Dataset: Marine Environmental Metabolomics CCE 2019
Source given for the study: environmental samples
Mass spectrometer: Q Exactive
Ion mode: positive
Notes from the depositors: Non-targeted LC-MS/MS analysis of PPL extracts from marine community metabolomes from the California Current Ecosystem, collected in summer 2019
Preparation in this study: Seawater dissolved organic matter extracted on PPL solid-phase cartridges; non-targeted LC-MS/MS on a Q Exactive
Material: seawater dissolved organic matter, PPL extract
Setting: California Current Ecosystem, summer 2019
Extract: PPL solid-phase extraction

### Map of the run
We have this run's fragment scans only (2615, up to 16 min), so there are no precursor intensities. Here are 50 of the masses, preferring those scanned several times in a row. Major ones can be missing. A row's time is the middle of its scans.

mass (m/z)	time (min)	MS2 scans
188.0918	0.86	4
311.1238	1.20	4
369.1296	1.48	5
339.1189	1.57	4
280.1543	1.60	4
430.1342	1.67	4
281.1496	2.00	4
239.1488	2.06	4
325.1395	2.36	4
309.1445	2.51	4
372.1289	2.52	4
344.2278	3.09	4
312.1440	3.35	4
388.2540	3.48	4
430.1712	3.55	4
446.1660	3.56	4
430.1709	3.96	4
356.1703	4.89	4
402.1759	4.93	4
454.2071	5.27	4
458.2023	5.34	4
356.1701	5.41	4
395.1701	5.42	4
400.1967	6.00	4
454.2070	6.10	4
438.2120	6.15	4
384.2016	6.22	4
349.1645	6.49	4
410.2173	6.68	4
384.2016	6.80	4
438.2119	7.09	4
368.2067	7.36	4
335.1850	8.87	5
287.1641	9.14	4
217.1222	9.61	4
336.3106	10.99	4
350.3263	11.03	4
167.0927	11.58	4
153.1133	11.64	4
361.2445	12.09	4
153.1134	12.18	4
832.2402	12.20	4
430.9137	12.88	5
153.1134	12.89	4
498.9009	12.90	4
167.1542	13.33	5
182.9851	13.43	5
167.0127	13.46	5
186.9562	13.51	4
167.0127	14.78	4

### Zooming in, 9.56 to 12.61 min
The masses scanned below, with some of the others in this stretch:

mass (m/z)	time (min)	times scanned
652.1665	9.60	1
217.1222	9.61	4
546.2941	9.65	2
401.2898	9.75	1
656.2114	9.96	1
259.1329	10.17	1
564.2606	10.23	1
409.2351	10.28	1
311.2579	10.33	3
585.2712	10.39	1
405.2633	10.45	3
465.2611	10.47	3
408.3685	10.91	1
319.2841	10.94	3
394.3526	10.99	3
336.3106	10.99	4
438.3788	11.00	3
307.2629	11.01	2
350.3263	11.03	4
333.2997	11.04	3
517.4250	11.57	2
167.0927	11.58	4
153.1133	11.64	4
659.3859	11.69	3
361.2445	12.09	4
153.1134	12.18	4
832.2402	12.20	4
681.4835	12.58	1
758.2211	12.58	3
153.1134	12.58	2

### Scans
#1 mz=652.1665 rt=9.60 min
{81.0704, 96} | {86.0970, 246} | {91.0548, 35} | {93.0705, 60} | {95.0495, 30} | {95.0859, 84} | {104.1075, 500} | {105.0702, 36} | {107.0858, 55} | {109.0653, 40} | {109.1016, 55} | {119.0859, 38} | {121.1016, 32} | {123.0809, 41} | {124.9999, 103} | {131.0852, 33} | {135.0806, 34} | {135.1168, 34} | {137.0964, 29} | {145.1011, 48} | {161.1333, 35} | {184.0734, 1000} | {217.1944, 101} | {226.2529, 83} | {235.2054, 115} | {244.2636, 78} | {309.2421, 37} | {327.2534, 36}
By mass alone: 109.1016 C8H13+, 107.0858 C8H11+, 104.1075 C5H14NO+, 95.0859 C7H11+, 93.0705 C7H9+, 86.0970 C5H12N+, 81.0704 C6H9+. Possible markers: 104.1075 (choline).

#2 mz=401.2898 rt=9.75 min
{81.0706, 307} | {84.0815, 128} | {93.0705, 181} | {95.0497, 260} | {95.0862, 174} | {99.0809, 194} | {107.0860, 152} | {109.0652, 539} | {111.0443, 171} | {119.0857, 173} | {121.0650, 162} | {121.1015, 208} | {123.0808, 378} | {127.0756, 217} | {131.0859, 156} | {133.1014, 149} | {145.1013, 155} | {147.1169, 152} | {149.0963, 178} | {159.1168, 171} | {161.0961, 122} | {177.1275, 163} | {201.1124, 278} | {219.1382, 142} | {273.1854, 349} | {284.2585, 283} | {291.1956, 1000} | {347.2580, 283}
Losses from the precursor: 3 H2O to 347.2580. By mass alone: 161.0961 C11H13O+, 159.1168 C12H15+, 149.0963 C10H13O+, 147.1169 C11H15+, 131.0859 C10H11+, 127.0756 C7H11O2+, 123.0808 C8H11O+, 121.1015 C9H13+, 121.0650 C8H9O+, 119.0857 C9H11+, 111.0443 C6H7O2+, 109.0652 C7H9O+, 107.0860 C8H11+, 99.0809 C6H11O+, 95.0862 C7H11+, 95.0497 C6H7O+, 93.0705 C7H9+, 84.0815 C5H10N+, 81.0706 C6H9+.

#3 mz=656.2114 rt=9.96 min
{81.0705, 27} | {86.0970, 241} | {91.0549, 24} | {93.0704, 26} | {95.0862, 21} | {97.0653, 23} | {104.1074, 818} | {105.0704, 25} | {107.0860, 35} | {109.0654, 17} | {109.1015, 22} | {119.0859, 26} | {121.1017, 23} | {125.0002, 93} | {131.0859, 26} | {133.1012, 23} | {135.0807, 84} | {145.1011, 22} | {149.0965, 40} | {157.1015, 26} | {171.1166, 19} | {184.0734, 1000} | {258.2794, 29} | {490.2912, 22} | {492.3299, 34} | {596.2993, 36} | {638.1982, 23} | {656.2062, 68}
By mass alone: 135.0807 C9H11O+, 104.1074 C5H14NO+, 86.0970 C5H12N+. Possible markers: 104.1074 (choline). Candidate ion formulas, none certain: C29H39NO14P+, score 0.23.

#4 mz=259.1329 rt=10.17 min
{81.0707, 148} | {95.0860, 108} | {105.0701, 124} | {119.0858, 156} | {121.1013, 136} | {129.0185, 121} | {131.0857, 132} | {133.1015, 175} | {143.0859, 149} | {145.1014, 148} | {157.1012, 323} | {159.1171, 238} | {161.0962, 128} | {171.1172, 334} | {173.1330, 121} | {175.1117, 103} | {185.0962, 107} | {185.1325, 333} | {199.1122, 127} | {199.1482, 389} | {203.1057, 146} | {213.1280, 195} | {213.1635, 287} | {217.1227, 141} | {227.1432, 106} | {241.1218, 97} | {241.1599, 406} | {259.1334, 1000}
Composition C16H19O3+; not identified further.
Assigned peaks: 81.0707: C6H9+; 95.0860: C7H11+; 105.0701: C8H9+; 119.0858: C9H11+; 121.1013: C9H13+; 131.0857: C10H11+; 143.0859: C11H11+; 157.1012: C12H13+; 159.1171: C12H15+; 161.0962: C11H13O+ (C5H6O2 lost); 171.1172: C13H15+ (C3H4O3 lost); 173.1330: C13H17+ (C3H2O3 lost); 175.1117: C12H15O+ (C4H4O2 lost); 185.0962: C13H13O+ (C3H6O2 lost); 185.1325: C14H17+ (C2H2O3 lost); 199.1122: C14H15O+ (C2H4O2 lost); 213.1280: C15H17O+ (CH2O2 lost); 217.1227: C14H17O2+ (C2H2O lost); 259.1334: C16H19O3+ (precursor)

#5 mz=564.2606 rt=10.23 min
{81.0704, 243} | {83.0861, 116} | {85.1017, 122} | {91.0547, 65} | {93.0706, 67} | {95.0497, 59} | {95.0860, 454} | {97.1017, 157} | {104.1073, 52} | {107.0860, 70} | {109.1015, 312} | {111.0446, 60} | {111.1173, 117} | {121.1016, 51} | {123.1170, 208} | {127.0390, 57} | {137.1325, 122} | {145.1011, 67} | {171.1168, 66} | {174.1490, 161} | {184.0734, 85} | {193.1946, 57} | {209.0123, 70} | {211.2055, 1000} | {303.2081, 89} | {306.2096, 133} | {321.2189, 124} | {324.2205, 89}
By mass alone: 174.1490 C9H20NO2+, 171.1168 C13H15+, 137.1325 C10H17+, 127.0390 C6H7O3+, 123.1170 C9H15+, 121.1016 C9H13+, 111.1173 C8H15+, 111.0446 C6H7O2+, 109.1015 C8H13+, 107.0860 C8H11+, 104.1073 C5H14NO+, 97.1017 C7H13+, 95.0860 C7H11+, 95.0497 C6H7O+, 93.0706 C7H9+, 91.0547 C7H7+, 85.1017 C6H13+, 83.0861 C6H11+, 81.0704 C6H9+.

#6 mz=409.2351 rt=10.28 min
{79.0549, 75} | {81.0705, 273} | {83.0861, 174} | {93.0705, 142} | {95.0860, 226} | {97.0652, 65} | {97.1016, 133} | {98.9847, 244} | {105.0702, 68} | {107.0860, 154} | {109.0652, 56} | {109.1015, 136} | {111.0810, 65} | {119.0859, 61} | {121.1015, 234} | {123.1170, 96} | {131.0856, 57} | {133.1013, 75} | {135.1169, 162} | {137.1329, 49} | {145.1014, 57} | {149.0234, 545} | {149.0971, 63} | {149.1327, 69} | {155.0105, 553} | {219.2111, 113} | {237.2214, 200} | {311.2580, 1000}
A weak lead: LPA 16:1, C19H37O7P, [M+H]+.
Assigned peaks: 79.0549: C6H7+; 81.0705: C6H9+; 83.0861: C6H11+; 93.0705: C7H9+; 95.0860: C7H11+; 97.0652: C6H9O+; 97.1016: C7H13+; 98.9847: H4O4P+; 105.0702: C8H9+; 107.0860: C8H11+; 109.0652: C7H9O+; 109.1015: C8H13+; 111.0810: C7H11O+; 119.0859: C9H11+; 121.1015: C9H13+; 123.1170: C9H15+; 131.0856: C10H11+; 135.1169: C10H15+; 137.1329: C10H17+; 149.0234: C8H5O3+; 149.0971: C10H13O+; 149.1327: C11H17+; 155.0105: C3H8O5P+; 219.2111: C16H27+; 237.2214: C16H29O+; 311.2580: C19H35O3+ (H3PO4 lost)

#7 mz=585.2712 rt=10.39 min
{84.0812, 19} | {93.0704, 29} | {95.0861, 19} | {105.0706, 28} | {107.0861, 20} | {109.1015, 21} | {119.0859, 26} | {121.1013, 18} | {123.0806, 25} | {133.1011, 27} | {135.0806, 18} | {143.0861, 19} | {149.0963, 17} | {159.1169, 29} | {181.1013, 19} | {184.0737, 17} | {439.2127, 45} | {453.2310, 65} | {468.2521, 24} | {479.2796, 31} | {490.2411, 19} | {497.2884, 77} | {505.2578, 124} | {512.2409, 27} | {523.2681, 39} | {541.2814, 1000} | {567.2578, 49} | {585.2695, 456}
Ion C33H37N4O6+, likely [M+H]+ of C33H36N4O6; structure open.
Assigned peaks: 505.2578: C29H35N3O5+•; 541.2814: C32H37N4O4+ (CO2 lost); 585.2695: C33H37N4O6+ (precursor)

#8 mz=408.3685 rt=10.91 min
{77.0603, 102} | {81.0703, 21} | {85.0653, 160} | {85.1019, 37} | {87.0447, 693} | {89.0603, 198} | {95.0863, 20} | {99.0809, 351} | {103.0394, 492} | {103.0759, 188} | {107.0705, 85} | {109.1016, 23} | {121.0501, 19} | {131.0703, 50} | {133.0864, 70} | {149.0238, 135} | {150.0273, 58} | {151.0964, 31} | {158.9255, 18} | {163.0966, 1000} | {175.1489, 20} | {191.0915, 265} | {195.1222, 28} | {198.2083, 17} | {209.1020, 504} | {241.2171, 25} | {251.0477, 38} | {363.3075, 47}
[M+NH4]+ of C22H46O5; a weak lead is 2-[2-[2-(2-tetradecoxyethoxy)ethoxy]ethoxy]ethanol, CCCCCCCCCCCCCCOCCOCCOCCOCCO or something close to it. Likely class: Organooxygen compounds. A better scan would help confirm this.
Assigned peaks: 77.0603: C3H9O2+; 85.0653: C5H9O+; 87.0447: C4H7O2+; 99.0809: C6H11O+; 103.0394: C4H7O3+; 103.0759: C5H11O2+; 107.0705: C4H11O3+; 131.0703: C6H11O3+; 163.0966: C7H15O4+

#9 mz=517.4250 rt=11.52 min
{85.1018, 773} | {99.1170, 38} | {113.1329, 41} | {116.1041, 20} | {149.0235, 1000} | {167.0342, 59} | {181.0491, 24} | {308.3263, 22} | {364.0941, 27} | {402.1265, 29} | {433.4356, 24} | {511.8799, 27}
Tentative composition C33H57O4+.
Assigned peaks: 85.1018: C6H13+; 113.1329: C8H17+; 149.0235: C8H5O3+; 167.0342: C8H7O4+

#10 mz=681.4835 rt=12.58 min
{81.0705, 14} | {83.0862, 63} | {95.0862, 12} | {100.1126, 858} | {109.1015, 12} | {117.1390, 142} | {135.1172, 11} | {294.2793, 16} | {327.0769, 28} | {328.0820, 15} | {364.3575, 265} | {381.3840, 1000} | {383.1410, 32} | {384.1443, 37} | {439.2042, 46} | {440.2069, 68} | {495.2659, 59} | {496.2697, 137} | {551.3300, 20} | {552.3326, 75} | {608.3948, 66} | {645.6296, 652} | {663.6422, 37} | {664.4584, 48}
Composition C42H67NO4P+; not identified further. What was isolated is the M+1 isotope of that ion.

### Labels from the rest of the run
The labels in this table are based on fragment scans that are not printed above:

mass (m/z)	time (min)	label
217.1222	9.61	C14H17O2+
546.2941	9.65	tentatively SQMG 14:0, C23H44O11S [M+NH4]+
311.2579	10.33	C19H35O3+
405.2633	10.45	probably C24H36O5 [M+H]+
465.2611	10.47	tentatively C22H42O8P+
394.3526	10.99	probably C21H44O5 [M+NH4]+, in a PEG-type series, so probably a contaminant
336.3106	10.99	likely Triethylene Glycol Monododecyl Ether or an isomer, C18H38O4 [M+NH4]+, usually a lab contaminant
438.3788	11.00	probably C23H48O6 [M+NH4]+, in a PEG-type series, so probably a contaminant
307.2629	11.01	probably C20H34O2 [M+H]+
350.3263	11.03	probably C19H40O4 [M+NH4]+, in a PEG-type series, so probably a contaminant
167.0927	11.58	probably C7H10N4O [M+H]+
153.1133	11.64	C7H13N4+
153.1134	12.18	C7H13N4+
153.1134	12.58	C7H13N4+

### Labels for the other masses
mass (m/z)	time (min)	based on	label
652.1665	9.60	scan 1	no label
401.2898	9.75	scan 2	no label
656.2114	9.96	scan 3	no label
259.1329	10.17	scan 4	C16H19O3+
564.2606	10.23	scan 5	no label
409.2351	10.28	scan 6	tentatively LPA 16:1, C19H37O7P [M+H]+
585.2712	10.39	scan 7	probably C33H36N4O6 [M+H]+
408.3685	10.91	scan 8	tentatively 2-[2-[2-(2-tetradecoxyethoxy)ethoxy]ethoxy]ethanol or an isomer, C22H46O5 [M+NH4]+, usually a lab contaminant
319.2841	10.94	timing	probably [M+H]+ of the molecule that gives 336.3106 (likely Triethylene Glycol Monododecyl Ether or an isomer), usually a lab contaminant
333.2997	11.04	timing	probably [M+H]+ of the molecule that gives 350.3263 (C19H40O4), in a PEG-type series, so probably a contaminant
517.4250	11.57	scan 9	tentatively C33H57O4+
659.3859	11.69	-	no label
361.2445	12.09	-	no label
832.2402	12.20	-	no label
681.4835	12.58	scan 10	perhaps an isotope peak of C42H67NO4P+
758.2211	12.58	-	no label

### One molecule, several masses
- At 10.99 min, 2 masses probably come from one molecule, likely Triethylene Glycol Monododecyl Ether or an isomer (C18H38O4), usually a lab contaminant: 336.3106 [M+NH4]+ and 319.2841 [M+H]+.
- At 11.03 min, 2 masses probably come from one molecule, C19H40O4, in a PEG-type series, so probably a contaminant: 350.3263 [M+NH4]+ and 333.2997 [M+H]+.